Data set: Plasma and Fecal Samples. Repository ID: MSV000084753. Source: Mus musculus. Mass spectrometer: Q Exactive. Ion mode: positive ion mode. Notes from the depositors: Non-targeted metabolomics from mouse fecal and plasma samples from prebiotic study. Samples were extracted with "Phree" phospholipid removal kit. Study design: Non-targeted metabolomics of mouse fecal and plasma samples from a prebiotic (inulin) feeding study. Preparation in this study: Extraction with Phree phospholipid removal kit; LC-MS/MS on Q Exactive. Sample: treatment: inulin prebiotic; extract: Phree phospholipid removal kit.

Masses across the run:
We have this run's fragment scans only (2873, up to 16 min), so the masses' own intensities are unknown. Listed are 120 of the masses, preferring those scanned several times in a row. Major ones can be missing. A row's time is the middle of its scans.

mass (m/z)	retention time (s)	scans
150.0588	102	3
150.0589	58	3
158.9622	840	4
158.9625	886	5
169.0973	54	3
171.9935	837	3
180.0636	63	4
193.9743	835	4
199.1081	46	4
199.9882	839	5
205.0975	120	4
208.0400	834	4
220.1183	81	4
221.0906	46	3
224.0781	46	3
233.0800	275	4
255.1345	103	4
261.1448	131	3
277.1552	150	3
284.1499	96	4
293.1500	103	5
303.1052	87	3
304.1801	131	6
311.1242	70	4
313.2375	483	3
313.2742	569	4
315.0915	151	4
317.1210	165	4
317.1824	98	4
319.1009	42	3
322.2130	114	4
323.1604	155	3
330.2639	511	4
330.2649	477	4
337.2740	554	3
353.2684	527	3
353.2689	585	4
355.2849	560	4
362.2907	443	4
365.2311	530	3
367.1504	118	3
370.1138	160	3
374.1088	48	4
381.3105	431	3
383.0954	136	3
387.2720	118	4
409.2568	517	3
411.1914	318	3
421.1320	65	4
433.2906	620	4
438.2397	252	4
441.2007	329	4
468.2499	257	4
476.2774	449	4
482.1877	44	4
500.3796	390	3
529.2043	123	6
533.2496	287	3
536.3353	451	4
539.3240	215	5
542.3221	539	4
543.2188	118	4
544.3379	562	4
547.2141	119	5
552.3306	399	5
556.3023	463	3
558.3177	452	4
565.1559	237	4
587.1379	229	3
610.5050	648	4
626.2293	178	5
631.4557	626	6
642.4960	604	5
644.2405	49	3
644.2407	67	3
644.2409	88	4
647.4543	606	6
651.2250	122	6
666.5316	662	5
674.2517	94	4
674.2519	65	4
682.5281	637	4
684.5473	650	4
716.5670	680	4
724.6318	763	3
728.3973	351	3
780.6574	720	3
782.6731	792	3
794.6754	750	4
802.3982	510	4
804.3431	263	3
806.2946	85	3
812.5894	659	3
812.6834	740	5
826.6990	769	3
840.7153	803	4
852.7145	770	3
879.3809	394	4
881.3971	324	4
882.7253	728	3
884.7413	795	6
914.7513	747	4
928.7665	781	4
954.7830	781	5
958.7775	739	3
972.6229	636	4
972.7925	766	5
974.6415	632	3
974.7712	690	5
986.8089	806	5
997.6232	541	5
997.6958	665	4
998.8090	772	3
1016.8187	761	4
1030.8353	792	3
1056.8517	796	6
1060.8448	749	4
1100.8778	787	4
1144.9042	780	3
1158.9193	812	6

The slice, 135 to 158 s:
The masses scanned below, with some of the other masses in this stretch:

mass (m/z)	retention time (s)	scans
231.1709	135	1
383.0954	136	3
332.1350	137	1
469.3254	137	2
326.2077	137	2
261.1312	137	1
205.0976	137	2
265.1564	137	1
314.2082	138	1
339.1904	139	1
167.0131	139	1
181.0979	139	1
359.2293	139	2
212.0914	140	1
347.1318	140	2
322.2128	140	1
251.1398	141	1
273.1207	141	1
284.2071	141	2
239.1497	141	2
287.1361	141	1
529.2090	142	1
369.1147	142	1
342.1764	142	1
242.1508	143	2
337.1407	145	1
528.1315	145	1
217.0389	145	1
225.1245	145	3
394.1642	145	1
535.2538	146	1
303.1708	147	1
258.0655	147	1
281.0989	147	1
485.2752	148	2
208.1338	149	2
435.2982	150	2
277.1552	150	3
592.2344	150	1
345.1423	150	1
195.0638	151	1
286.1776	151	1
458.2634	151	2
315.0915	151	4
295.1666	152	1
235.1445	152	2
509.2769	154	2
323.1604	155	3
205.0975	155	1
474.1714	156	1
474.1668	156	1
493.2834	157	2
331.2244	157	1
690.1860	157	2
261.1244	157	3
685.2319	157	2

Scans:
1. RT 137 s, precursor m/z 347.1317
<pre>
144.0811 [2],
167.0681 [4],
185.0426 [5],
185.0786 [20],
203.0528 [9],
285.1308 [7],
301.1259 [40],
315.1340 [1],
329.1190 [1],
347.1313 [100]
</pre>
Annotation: Ion C13H24NaO9+, likely [M+Na]+ of C13H24O9; structure open.
Structure candidates for C13H24O9 [M+Na]+, most likely first:
- O=C(O)C(O)CCCCCOC1OC(CO)C(O)C(O)C1O (in silico): 11%
- something else: 89%
Fragment ions:
- 167.0681: C7H12NaO3+
- 185.0426: C6H10NaO5+
- 185.0786: C7H14NaO4+
- 203.0528: C6H12NaO6+
- 285.1308: C12H22NaO6+ loss of CH2O3
- 301.1259: C12H22NaO7+ loss of CH2O2
- 347.1313: C13H24NaO9+ (precursor)

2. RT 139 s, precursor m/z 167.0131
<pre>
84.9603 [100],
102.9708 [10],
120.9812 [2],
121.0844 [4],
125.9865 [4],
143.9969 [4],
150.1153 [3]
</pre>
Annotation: Reads as inorganic or metal-containing ion.

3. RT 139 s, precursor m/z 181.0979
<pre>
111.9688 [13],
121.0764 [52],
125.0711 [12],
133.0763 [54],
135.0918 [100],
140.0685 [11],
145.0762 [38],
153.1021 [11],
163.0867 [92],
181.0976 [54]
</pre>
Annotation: Ion formula C9H13N2O2+; adduct and structure open.
Fragment ions:
- 121.0764: C7H9N2+ loss of C2H4O2
- 125.0711: C6H9N2O+ loss of C3H4O
- 133.0763: C8H9N2+ loss of CH4O2
- 135.0918: C8H11N2+ loss of CH2O2
- 145.0762: C9H9N2+ loss of 2 H2O
- 153.1021: C8H13N2O+ loss of CO
- 163.0867: C9H11N2O+ loss of H2O
- 181.0976: C9H13N2O2+ (precursor)

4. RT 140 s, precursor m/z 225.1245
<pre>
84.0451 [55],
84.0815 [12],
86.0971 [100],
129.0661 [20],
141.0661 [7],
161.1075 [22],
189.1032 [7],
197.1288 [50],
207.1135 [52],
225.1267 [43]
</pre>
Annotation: Ion C11H17N2O3+, likely [M+H]+ of C11H16N2O3; structure open. Class: Carboxylic acids and derivatives.
Fragment ions:
- 84.0451: C4H6NO+
- 84.0815: C5H10N+
- 86.0971: C5H12N+
- 129.0661: C5H9N2O2+ loss of C6H8O
- 141.0661: C6H9N2O2+ loss of C5H8O
- 161.1075: C10H13N2+ loss of CH2O2 + H2O
- 189.1032: C11H13N2O+ loss of 2 H2O
- 197.1288: C10H17N2O2+ loss of CO
- 207.1135: C11H15N2O2+ loss of H2O

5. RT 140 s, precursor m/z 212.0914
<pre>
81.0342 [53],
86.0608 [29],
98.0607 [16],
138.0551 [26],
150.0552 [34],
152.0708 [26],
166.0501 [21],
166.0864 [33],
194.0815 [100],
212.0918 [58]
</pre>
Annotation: Ion C10H14NO4+, likely [M+H]+ of C10H13NO4; structure open.
Fragment ions:
- 81.0342: C5H5O+
- 86.0608: C4H8NO+
- 98.0607: C5H8NO+
- 138.0551: C7H8NO2+ loss of C3H6O2
- 150.0552: C8H8NO2+ loss of C2H6O2
- 152.0708: C8H10NO2+ loss of C2H4O2
- 166.0501: C8H8NO3+ loss of C2H6O
- 166.0864: C9H12NO2+ loss of CH2O2
- 194.0815: C10H12NO3+ loss of H2O
- 212.0918: C10H14NO4+ (precursor)

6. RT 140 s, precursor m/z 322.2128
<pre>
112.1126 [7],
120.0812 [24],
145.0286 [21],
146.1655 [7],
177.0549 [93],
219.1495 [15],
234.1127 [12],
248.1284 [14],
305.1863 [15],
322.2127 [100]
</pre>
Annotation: Ion C17H28N3O3+, likely [M+H]+ of C17H27N3O3; structure open.
Structure candidates for C17H27N3O3 [M+H]+, most likely first:
- COc1cc(C=CC(=O)NCCCCNCCCN)ccc1O: 24%
- COc1cc(C=CC(=O)NCCCNCCCCN)ccc1O (in silico): 5%
- something else: 71%
Fragment ions:
- 112.1126: C7H14N+
- 120.0812: C8H10N+
- 145.0286: C9H5O2+
- 146.1655: C7H20N3+
- 177.0549: C10H9O3+
- 219.1495: C13H19N2O+
- 234.1127: C13H16NO3+ loss of C4H12N2
- 248.1284: C14H18NO3+ loss of C3H10N2
- 305.1863: C17H25N2O3+ loss of NH3
- 322.2127: C17H28N3O3+ (precursor)

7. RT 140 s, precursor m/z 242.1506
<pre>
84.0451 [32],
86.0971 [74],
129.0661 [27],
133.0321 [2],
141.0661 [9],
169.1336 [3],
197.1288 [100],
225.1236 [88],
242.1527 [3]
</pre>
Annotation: [M+H]+ of C11H19N3O3; a weak lead is CC(C)CC1NC(=O)C(CCC(N)=O)NC1=O or something close to it. Class: Carboxylic acids and derivatives.
Fragment ions:
- 84.0451: C4H6NO+
- 86.0971: C5H12N+
- 129.0661: C5H9N2O2+
- 141.0661: C6H9N2O2+
- 197.1288: C10H17N2O2+ loss of CH3NO
- 225.1236: C11H17N2O3+ loss of NH3
- 242.1527: C11H20N3O3+ (precursor)

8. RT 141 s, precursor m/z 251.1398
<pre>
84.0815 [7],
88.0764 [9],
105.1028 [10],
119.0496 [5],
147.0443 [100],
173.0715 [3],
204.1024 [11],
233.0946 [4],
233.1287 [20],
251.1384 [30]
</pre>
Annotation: Ion C13H19N2O3+, likely [M+H]+ of C13H18N2O3; structure open.
Structure candidates for C13H18N2O3 [M+H]+, most likely first:
- 1-Coumaroyl-2-hydroxyputrescine, NCCC(O)CNC(=O)C=Cc1ccc(O)cc1: 33%
- something else: 67%
Fragment ions:
- 84.0815: C5H10N+
- 88.0764: C4H10NO+
- 105.1028: C4H13N2O+
- 119.0496: C8H7O+
- 147.0443: C9H7O2+
- 204.1024: C12H14NO2+ loss of CH5NO
- 233.1287: C13H17N2O2+ loss of H2O
- 251.1384: C13H19N2O3+ (precursor)

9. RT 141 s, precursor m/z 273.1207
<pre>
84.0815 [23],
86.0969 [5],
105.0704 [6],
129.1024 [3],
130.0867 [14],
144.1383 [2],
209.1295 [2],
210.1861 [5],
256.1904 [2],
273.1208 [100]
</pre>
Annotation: Elutes with scan 8, and the two masses fit one molecule, C13H18N2O3, as [M+H]+ there and [M+Na]+ here. So this ion is probably C13H18N2NaO3+.
Fragment ions:
- 84.0815: C5H10N+
- 86.0969: C5H12N+
- 105.0704: C8H9+
- 129.1024: C6H13N2O+
- 130.0867: C6H12NO2+
- 209.1295: C11H17N2O2+ loss of C2HNaO
- 273.1208: C13H18N2NaO3+ (precursor)

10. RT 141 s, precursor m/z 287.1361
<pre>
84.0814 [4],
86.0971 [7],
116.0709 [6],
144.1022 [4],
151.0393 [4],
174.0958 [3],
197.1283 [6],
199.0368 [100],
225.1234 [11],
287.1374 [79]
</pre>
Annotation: Ion formula probably C14H20N2NaO3+.
Structure candidates for C14H20N2O3 [M+Na]+, most likely first:
- Propacetamol, CCN(CC)CC(=O)Oc1ccc(NC(C)=O)cc1: 26%
- something else: 74%
Fragment ions:
- 86.0971: C5H12N+
- 116.0709: C5H10NO2+
- 144.1022: C7H14NO2+
- 151.0393: C8H7O3+
- 197.1283: C10H17N2O2+ loss of C4H3NaO
- 199.0368: C10H8NaO3+ loss of C4H12N2
- 225.1234: C11H17N2O3+ loss of C3H3Na
- 287.1374: C14H20N2NaO3+ (precursor)

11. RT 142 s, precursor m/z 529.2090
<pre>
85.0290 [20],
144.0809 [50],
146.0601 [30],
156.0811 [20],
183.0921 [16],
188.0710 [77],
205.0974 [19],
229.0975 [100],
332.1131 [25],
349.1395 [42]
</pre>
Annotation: Small ions: 156.0811 C11H10N+, 144.0809 C10H10N+, 85.0290 C4H5O2+. No formula scored well. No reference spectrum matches.

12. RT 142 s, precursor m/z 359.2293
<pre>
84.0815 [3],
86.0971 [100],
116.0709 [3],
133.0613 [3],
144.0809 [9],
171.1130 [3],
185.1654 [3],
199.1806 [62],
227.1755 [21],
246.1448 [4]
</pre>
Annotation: Ion C16H31N4O5+, likely [M+H]+ of C16H30N4O5; structure open. Class: Polypeptides.
Fragment ions:
- 86.0971: C5H12N+
- 144.0809: C10H10N+
- 199.1806: C11H23N2O+
- 227.1755: C12H23N2O2+
- 246.1448: C10H20N3O4+

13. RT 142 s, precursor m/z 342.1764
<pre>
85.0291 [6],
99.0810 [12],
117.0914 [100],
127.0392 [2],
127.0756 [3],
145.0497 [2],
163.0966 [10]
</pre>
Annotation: Appears at about the same time as scan 1, and the two masses fit one molecule, C13H24O9, as [M+Na]+ there and [M+NH4]+ here. The ion is then C13H28NO9+.
Fragment ions:
- 85.0291: C4H5O2+
- 99.0810: C6H11O+
- 117.0914: C6H13O2+
- 163.0966: C7H15O4+

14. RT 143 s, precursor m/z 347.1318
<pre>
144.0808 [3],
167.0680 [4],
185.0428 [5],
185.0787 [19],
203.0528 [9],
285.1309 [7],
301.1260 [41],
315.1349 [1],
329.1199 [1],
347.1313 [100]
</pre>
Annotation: Ion C13H24NaO9+, likely [M+Na]+ of C13H24O9; structure open.
Structure candidates for C13H24O9 [M+Na]+, most likely first:
- O=C(O)C(O)CCCCCOC1OC(CO)C(O)C(O)C1O (in silico): 11%
- something else: 89%
Fragment ions:
- 167.0680: C7H12NaO3+
- 185.0428: C6H10NaO5+
- 185.0787: C7H14NaO4+
- 203.0528: C6H12NaO6+
- 285.1309: C12H22NaO6+ loss of CH2O3
- 301.1260: C12H22NaO7+ loss of CH2O2
- 347.1313: C13H24NaO9+ (precursor)

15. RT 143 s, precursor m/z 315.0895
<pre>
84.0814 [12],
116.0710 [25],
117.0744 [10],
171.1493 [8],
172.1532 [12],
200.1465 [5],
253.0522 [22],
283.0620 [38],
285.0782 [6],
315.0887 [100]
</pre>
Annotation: Small ions: 84.0814 C5H10N+. No formula scored well. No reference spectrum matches.

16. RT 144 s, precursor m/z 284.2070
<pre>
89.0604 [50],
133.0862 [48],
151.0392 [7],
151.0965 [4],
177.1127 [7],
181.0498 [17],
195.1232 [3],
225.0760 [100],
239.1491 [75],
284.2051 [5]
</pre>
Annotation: Ion formula C12H30NO6+; adduct and structure open.
Fragment ions:
- 89.0604: C4H9O2+
- 133.0862: C6H13O3+
- 239.1491: C10H23O6+ loss of C2H7N
- 284.2051: C12H30NO6+ (precursor)

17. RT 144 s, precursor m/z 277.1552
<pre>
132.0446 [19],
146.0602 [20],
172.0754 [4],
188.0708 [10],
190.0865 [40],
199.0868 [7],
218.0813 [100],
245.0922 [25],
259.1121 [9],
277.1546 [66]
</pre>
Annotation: Ion formula probably C15H21N2O3+.
Structure candidates for C15H21N2O3 [M]+, most likely first:
- C[N+](C)(C)CCOC(=O)CC1C(=O)Nc2ccccc21 (in silico): 13%
- something else: 87%
Fragment ions:
- 132.0446: C8H6NO+
- 146.0602: C9H8NO+
- 188.0708: C11H10NO2+ loss of C4H11NO
- 190.0865: C11H12NO2+ loss of C4H9NO
- 199.0868: C12H11N2O+
- 218.0813: C12H12NO3+ loss of C3H9N
- 277.1546: C15H21N2O3+ (precursor)

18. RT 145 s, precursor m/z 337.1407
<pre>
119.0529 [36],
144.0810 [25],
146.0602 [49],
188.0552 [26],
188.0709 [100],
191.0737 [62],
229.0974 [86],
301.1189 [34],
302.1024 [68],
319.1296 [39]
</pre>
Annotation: Ion C16H21N2O6+, likely [M+H]+ of C16H20N2O6; structure open.
Structure candidates for C16H20N2O6 [M+H]+, most likely first:
- NC(Cc1cn(C2OCC(O)C(O)C2O)c2ccccc12)C(=O)O: 8%
- NC(Cc1c(C2OCC(O)C(O)C2O)[nH]c2ccccc12)C(=O)O: 8%
- NC(Cc1cn(C2OC(CO)C(O)C2O)c2ccccc12)C(=O)O (in silico): 5%
- O=C(O)C1Cc2c([nH]c3ccccc23)C(C(O)C(O)C(O)CO)N1: 5%
- something else: 74%
Fragment ions:
- 144.0810: C10H10N+
- 146.0602: C9H8NO+
- 188.0552: C7H10NO5+
- 188.0709: C11H10NO2+
- 191.0737: C14H9N+•
- 229.0974: C13H13N2O2+
- 301.1189: C16H17N2O4+ loss of 2 H2O
- 302.1024: C16H16NO5+ loss of H2O + NH3
- 319.1296: C16H19N2O5+ loss of H2O

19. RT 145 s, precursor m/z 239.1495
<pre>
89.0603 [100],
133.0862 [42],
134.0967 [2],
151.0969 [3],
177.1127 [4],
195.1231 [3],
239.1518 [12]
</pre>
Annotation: Likely pentaethylene glycol, OCCOCCOCCOCCOCCO (C10H22O6, [M+H]+).
Structure candidates for C10H22O6 [M+H]+, most likely first:
- pentaethylene glycol, OCCOCCOCCOCCOCCO: 90%
- something else: 10%
Fragment ions:
- 89.0603: C4H9O2+
- 133.0862: C6H13O3+
- 177.1127: C8H17O4+ loss of C2H6O2
- 239.1518: C10H23O6+ (precursor)

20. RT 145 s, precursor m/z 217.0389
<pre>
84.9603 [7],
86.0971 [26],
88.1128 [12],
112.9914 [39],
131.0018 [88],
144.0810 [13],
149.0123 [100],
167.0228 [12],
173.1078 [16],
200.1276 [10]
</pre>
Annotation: No formula scored well. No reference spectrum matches.

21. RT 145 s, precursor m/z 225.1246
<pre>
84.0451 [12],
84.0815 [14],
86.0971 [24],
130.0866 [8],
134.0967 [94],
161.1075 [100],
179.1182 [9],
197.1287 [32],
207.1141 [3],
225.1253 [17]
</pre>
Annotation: Appears at about the same time as scan 7, and together they fit one molecule, C11H19N3O3, as [M+H]+ there and [M+H-NH3]+ here. Going by this scan only: Tentatively 2-amino-6-(2-formylpyrrol-1-yl)hexanoic acid, NC(CCCCn1cccc1C=O)C(=O)O (C11H16N2O3, [M+H]+).
Structure candidates for C11H16N2O3 [M+H]+, most likely first:
- 2-amino-6-(2-formylpyrrol-1-yl)hexanoic acid, NC(CCCCn1cccc1C=O)C(=O)O: 53%
- something else: 47%
Fragment ions:
- 84.0451: C4H6NO+
- 84.0815: C5H10N+
- 86.0971: C5H12N+
- 130.0866: C6H12NO2+ loss of C5H5NO
- 134.0967: C9H12N+ loss of C2H5NO3
- 161.1075: C10H13N2+ loss of CH2O2 + H2O
- 179.1182: C10H15N2O+ loss of CH2O2
- 197.1287: C10H17N2O2+ loss of CO
- 225.1253: C11H17N2O3+ (precursor)

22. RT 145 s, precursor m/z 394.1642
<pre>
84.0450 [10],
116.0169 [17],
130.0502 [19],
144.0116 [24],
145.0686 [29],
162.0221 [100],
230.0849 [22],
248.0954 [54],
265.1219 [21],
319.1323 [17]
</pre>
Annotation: Ion C15H28N3O7S+, likely [M+H]+ of C15H27N3O7S; structure open.
Structure candidates for C15H27N3O7S [M+H]+, most likely first:
- NC(CCC(=O)NC(CSCCCCCO)C(=O)NCC(=O)O)C(=O)O: 28%
- CCCC(O)CSCC(NC(=O)CCC(N)C(=O)O)C(=O)NCC(=O)O: 6%
- CC(C)(CCO)SCC(NC(=O)CCC(N)C(=O)O)C(=O)NCC(=O)O: 4%
- something else: 62%
Fragment ions:
- 84.0450: C4H6NO+
- 116.0169: C4H6NOS+
- 130.0502: C5H8NO3+
- 144.0116: C5H6NO2S+
- 145.0686: C7H13OS+
- 162.0221: C5H8NO3S+
- 230.0849: C10H16NO3S+
- 248.0954: C10H18NO4S+
- 265.1219: C10H21N2O4S+
- 319.1323: C13H23N2O5S+ loss of C2H5NO2

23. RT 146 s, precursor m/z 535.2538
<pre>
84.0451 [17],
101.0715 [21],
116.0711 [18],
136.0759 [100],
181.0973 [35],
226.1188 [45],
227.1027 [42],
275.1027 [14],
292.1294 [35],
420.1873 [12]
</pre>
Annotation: Ion C24H35N6O8+, likely [M+H]+ of C24H34N6O8; structure open. Class: Polypeptides.
Structure candidates for C24H34N6O8 [M+H]+, most likely first:
- NC(=O)CCC(NC(=O)C(N)Cc1ccc(O)cc1)C(=O)NC(CCC(N)=O)C(=O)N1CCCC1C(=O)O (in silico): 21%
- something else: 79%
Fragment ions:
- 84.0451: C4H6NO+
- 101.0715: C4H9N2O+
- 116.0711: C5H10NO2+
- 136.0759: C8H10NO+
- 181.0973: C9H13N2O2+
- 226.1188: C10H16N3O3+
- 227.1027: C10H15N2O4+
- 275.1027: C14H15N2O4+
- 292.1294: C14H18N3O4+
- 420.1873: C19H26N5O6+

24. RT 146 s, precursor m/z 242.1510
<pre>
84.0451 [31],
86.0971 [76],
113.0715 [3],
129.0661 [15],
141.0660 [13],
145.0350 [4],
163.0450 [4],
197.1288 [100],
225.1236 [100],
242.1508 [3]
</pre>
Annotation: [M+H]+ of C11H19N3O3; a weak lead is CC(C)CC1NC(=O)C(CCC(N)=O)NC1=O or something close to it.
Fragment ions:
- 84.0451: C4H6NO+
- 86.0971: C5H12N+
- 129.0661: C5H9N2O2+
- 141.0660: C6H9N2O2+
- 197.1288: C10H17N2O2+ loss of CH3NO
- 225.1236: C11H17N2O3+ loss of NH3
- 242.1508: C11H20N3O3+ (precursor)

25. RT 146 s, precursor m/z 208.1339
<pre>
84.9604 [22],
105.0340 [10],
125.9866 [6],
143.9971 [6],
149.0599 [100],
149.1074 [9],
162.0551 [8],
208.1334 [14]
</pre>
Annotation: Ion formula C12H18NO2+; adduct and structure open.
Fragment ions:
- 105.0340: C7H5O+
- 149.0599: C9H9O2+ loss of C3H9N
- 208.1334: C12H18NO2+ (precursor)

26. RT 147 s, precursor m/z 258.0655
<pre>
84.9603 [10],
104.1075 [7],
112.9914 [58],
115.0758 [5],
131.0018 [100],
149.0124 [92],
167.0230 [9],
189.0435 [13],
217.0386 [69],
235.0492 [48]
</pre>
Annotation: Small ions: 115.0758 C6H11O2+, 104.1075 C5H14NO+. Formula candidates: C7H18NO5P2+ 0.11. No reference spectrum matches.

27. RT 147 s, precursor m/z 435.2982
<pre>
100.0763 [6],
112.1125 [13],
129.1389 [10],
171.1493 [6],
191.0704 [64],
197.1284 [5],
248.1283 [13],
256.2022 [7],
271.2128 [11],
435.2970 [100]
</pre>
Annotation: Small ions: 129.1389 C7H17N2+, 112.1125 C7H14N+, 100.0763 C5H10NO+. Formula candidates: C23H39N4O4+ 0.47. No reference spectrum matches.

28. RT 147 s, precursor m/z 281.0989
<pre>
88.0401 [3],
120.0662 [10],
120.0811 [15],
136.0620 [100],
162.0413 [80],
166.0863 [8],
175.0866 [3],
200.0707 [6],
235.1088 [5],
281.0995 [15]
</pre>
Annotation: Ion C10H13N6O4+, likely [M+H]+ of C10H12N6O4; structure open.
Structure candidates for C10H12N6O4 [M+H]+, most likely first:
- 3-hydroxy-2-(7H-purin-6-ylcarbamoylamino)butanoic acid, CC(O)C(NC(=O)Nc1ncnc2nc[nH]c12)C(=O)O: 47%
- something else: 53%
Fragment ions:
- 120.0662: C4H10NO3+
- 136.0620: C5H6N5+
- 162.0413: C6H4N5O+
- 281.0995: C10H13N6O4+ (precursor)

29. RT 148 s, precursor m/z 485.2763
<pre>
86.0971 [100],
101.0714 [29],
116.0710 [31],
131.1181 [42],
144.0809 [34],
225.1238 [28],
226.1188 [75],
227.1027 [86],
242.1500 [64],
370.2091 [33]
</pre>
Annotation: Small ions: 144.0809 C10H10N+, 116.0710 C5H10NO2+, 101.0714 C4H9N2O+, 86.0971 C5H12N+. Formula candidates: C26H37N4O5+ 0.15. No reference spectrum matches.

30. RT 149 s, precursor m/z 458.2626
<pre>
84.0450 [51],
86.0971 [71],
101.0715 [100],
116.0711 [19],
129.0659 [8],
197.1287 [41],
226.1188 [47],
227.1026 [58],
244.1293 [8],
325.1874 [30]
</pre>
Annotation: Ion C20H36N5O7+, likely [M+H]+ of C20H35N5O7; structure open.
Structure candidates for C20H35N5O7 [M+H]+, most likely first:
- CC(C)CC(N)C(=O)NC(C(=O)NC(CCC(N)=O)C(=O)N1CCCC1C(=O)O)C(C)O (in silico): 7%
- CCC(C)C(N)C(=O)NC(C(=O)NC(CCC(N)=O)C(=O)N1CCCC1C(=O)O)C(C)O (in silico): 4%
- something else: 89%
Fragment ions:
- 84.0450: C4H6NO+
- 86.0971: C5H12N+
- 101.0715: C4H9N2O+
- 116.0711: C5H10NO2+
- 129.0659: C5H9N2O2+
- 197.1287: C10H17N2O2+
- 226.1188: C10H16N3O3+
- 227.1026: C10H15N2O4+
- 244.1293: C10H18N3O4+
- 325.1874: C15H25N4O4+

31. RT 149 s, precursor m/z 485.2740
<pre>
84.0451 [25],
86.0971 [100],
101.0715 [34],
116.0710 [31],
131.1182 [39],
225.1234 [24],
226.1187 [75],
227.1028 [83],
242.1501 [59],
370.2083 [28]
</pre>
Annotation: Ion C21H37N6O7+, likely [M+H]+ of C21H36N6O7; structure open. Class: Polypeptides.
Fragment ions:
- 84.0451: C4H6NO+
- 86.0971: C5H12N+
- 101.0715: C4H9N2O+
- 116.0710: C5H10NO2+
- 131.1182: C6H15N2O+
- 225.1234: C11H17N2O3+
- 226.1187: C10H16N3O3+
- 227.1028: C10H15N2O4+
- 242.1501: C11H20N3O3+
- 370.2083: C16H28N5O5+

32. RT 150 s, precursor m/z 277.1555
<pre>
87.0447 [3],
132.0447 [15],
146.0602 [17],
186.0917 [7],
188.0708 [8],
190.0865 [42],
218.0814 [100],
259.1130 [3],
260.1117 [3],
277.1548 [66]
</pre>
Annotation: Ion formula probably C15H21N2O3+.
Structure candidates for C15H21N2O3 [M]+, most likely first:
- C[N+](C)(C)CCOC(=O)CC1C(=O)Nc2ccccc21 (in silico): 13%
- something else: 87%
Fragment ions:
- 132.0447: C8H6NO+
- 146.0602: C9H8NO+
- 186.0917: C12H12NO+ loss of C3H9NO2
- 188.0708: C11H10NO2+ loss of C4H11NO
- 190.0865: C11H12NO2+ loss of C4H9NO
- 218.0814: C12H12NO3+ loss of C3H9N
- 277.1548: C15H21N2O3+ (precursor)

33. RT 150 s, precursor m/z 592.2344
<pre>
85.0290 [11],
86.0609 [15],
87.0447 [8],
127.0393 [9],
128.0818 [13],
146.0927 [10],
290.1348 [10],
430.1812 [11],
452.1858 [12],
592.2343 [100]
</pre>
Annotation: Ion C24H38N3O14+, likely [M+H]+ of C24H37N3O14; structure open.
Fragment ions:
- 85.0290: C4H5O2+
- 86.0609: C4H8NO+
- 87.0447: C4H7O2+
- 127.0393: C6H7O3+
- 128.0818: C5H10N3O+
- 146.0927: C5H12N3O2+
- 290.1348: C11H20N3O6+
- 430.1812: C18H28N3O9+
- 592.2343: C24H38N3O14+ (precursor)

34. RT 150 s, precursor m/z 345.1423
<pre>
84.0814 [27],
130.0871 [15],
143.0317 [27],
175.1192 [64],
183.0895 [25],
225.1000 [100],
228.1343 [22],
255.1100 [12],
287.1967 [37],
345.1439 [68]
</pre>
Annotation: Ion C16H22N2NaO5+, likely [M+Na]+ of C16H22N2O5; structure open. Another ion of the same compound would help confirm this.
Fragment ions:
- 84.0814: C5H10N+
- 130.0871: C6H12NO2+
- 143.0317: C4H8NaO4+
- 183.0895: C10H12N2Na+
- 225.1000: C12H14N2NaO+
- 255.1100: C13H16N2NaO2+ loss of C3H6O3
- 345.1439: C16H22N2NaO5+ (precursor)

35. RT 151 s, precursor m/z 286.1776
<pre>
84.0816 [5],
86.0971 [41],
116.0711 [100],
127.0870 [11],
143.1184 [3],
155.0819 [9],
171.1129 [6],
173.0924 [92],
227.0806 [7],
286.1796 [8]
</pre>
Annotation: Ion C13H24N3O4+, likely [M+H]+ of C13H23N3O4; structure open.
Structure candidates for C13H23N3O4 [M+H]+, most likely first:
- CC(C)CC(N)C(=O)NCC(=O)N1CCCC1C(=O)O: 21%
- Gly-Leu-Pro, CC(C)CC(NC(=O)CN)C(=O)N1CCCC1C(=O)O: 12%
- Ile-Gly-Pro, CCC(C)C(N)C(=O)NCC(=O)N1CCCC1C(=O)O: 5%
- something else: 62%
Fragment ions:
- 84.0816: C5H10N+
- 86.0971: C5H12N+
- 116.0711: C5H10NO2+
- 127.0870: C6H11N2O+
- 155.0819: C7H11N2O2+
- 171.1129: C8H15N2O2+
- 173.0924: C7H13N2O3+
- 286.1796: C13H24N3O4+ (precursor)

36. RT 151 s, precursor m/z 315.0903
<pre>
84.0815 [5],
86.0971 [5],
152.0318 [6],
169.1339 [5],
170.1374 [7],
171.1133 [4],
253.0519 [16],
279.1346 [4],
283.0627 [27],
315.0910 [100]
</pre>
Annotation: Small ions: 86.0971 C5H12N+, 84.0815 C5H10N+. No formula scored well. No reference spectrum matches.

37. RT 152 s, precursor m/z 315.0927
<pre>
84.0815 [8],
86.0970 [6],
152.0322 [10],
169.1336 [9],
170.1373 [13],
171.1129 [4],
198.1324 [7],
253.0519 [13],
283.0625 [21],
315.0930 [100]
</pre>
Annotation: Small ions: 86.0970 C5H12N+, 84.0815 C5H10N+. No formula scored well. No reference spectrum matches.

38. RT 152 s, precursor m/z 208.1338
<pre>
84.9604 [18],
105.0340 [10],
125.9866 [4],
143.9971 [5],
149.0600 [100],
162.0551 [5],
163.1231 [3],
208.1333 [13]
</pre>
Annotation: Ion formula C12H18NO2+; adduct and structure open.
Fragment ions:
- 105.0340: C7H5O+
- 149.0600: C9H9O2+ loss of C3H9N
- 208.1333: C12H18NO2+ (precursor)

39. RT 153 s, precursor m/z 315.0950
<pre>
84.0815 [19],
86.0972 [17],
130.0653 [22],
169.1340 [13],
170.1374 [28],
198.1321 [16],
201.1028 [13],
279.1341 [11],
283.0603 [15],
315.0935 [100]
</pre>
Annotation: Small ions: 130.0653 C9H8N+, 86.0972 C5H12N+, 84.0815 C5H10N+. No formula scored well. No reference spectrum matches.

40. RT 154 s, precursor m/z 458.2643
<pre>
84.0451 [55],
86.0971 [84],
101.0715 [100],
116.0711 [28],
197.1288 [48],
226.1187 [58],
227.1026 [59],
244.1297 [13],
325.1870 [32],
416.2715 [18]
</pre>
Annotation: Ion C20H36N5O7+, likely [M+H]+ of C20H35N5O7; structure open.
Structure candidates for C20H35N5O7 [M+H]+, most likely first:
- CC(C)CC(N)C(=O)NC(C(=O)NC(CCC(N)=O)C(=O)N1CCCC1C(=O)O)C(C)O (in silico): 7%
- CCC(C)C(N)C(=O)NC(C(=O)NC(CCC(N)=O)C(=O)N1CCCC1C(=O)O)C(C)O (in silico): 4%
- something else: 89%
Fragment ions:
- 84.0451: C4H6NO+
- 86.0971: C5H12N+
- 101.0715: C4H9N2O+
- 116.0711: C5H10NO2+
- 197.1288: C10H17N2O2+
- 226.1187: C10H16N3O3+
- 227.1026: C10H15N2O4+
- 244.1297: C10H18N3O4+
- 325.1870: C15H25N4O4+

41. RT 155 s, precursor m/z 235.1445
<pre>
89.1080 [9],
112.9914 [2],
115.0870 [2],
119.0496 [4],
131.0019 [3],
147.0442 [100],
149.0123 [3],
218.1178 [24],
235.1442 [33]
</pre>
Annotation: C13H18N2O2, [M+H]+: Coumaroyl putrescin or an isomer (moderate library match). NCCCCNC(=O)C=Cc1ccc(O)cc1.
Fragment ions:
- 89.1080: C4H13N2+
- 119.0496: C8H7O+
- 147.0442: C9H7O2+ loss of C4H12N2
- 218.1178: C13H16NO2+ loss of NH3
- 235.1442: C13H19N2O2+ (precursor)

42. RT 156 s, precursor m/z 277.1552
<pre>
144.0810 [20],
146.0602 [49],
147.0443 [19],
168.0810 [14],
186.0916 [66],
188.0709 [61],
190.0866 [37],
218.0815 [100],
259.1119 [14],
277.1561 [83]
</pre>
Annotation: Ion formula probably C15H21N2O3+.
Fragment ions:
- 144.0810: C10H10N+
- 146.0602: C9H8NO+
- 147.0443: C9H7O2+
- 168.0810: C12H10N+
- 186.0916: C12H12NO+ loss of C3H9NO2
- 188.0709: C11H10NO2+ loss of C4H11NO
- 190.0866: C11H12NO2+ loss of C4H9NO
- 218.0815: C12H12NO3+ loss of C3H9N
- 277.1561: C15H21N2O3+ (precursor)

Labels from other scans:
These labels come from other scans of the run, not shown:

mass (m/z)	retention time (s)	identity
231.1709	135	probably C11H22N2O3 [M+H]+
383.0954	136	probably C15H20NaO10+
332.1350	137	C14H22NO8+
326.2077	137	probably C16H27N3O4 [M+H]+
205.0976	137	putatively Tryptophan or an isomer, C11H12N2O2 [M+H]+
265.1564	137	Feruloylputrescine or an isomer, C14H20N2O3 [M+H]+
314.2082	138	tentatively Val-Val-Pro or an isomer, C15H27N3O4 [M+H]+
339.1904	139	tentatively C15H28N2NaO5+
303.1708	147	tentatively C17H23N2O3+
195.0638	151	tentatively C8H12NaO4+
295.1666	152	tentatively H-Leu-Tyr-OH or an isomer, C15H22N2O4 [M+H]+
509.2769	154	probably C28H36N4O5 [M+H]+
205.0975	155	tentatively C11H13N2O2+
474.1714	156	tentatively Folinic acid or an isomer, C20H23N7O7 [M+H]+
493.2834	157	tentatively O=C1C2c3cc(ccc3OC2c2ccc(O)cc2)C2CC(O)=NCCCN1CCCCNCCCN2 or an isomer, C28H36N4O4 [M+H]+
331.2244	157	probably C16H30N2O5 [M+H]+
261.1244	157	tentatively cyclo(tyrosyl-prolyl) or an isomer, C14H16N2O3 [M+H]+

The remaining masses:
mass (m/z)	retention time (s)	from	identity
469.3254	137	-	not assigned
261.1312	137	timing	probably [M+Na]+ of the molecule that gives 239.1497 (likely pentaethylene glycol), usually a lab contaminant
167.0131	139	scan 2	probably an inorganic or metal-containing ion
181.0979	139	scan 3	C9H13N2O2+
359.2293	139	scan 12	probably C16H30N4O5 [M+H]+
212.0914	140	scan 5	probably C10H13NO4 [M+H]+
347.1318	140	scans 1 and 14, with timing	probably [M+Na]+ of the molecule that gives 342.1764 (C13H24O9)
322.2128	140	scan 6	probably C17H27N3O3 [M+H]+
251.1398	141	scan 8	probably C13H18N2O3 [M+H]+
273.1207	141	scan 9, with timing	probably [M+Na]+ of the molecule that gives 251.1398 (C13H18N2O3)
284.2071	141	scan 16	C12H30NO6+
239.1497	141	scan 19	likely pentaethylene glycol, C10H22O6 [M+H]+, usually a lab contaminant
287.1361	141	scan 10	tentatively C14H20N2NaO3+
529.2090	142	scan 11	not assigned
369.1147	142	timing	probably [M+2Na-H]+ of the molecule that gives 342.1764 (C13H24O9)
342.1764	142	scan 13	probably C13H24O9 [M+NH4]+
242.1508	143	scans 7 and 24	tentatively CC(C)CC1NC(=O)C(CCC(N)=O)NC1=O or an isomer, C11H19N3O3 [M+H]+
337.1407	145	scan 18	probably C16H20N2O6 [M+H]+
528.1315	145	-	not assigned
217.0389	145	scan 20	not assigned
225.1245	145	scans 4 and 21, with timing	tentatively 2-amino-6-(2-formylpyrrol-1-yl)hexanoic acid, C11H16N2O3 [M+H]+, though it may just be [M+H-NH3]+ of the molecule that gives 242.1508 (tentatively CC(C)CC1NC(=O)C(CCC(N)=O)NC1=O or an isomer)
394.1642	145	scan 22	probably C15H27N3O7S [M+H]+
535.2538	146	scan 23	probably C24H34N6O8 [M+H]+
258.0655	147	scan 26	not assigned
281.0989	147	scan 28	probably C10H12N6O4 [M+H]+
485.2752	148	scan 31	probably C21H36N6O7 [M+H]+
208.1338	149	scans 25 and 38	C12H18NO2+
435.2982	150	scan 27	not assigned
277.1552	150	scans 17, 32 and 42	tentatively C15H21N2O3+
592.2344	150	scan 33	probably C24H37N3O14 [M+H]+
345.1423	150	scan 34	probably C16H22N2O5 [M+Na]+
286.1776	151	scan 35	probably C13H23N3O4 [M+H]+
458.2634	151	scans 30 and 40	probably C20H35N5O7 [M+H]+
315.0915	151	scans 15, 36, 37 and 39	not assigned
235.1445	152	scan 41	tentatively Coumaroyl putrescin or an isomer, C13H18N2O2 [M+H]+
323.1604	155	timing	probably [M+H]+ of the molecule that gives 345.1423 (C16H22N2O5)
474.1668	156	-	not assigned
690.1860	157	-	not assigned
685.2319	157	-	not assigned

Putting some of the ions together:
- At 141 s, 2 masses probably come from one molecule, C13H18N2O3: 251.1398 [M+H]+ and 273.1207 [M+Na]+.
- At 141 s, 2 masses probably come from one molecule, likely pentaethylene glycol (C10H22O6), usually a lab contaminant: 239.1497 [M+H]+ and 261.1312 [M+Na]+.
- At 142 s, 3 masses probably come from one molecule, C13H24O9: 342.1764 [M+NH4]+, 347.1318 [M+Na]+ and 369.1147 [M+2Na-H]+.
- At 150 s, 2 masses probably come from one molecule, C16H22N2O5: 345.1423 [M+Na]+ and 323.1604 [M+H]+.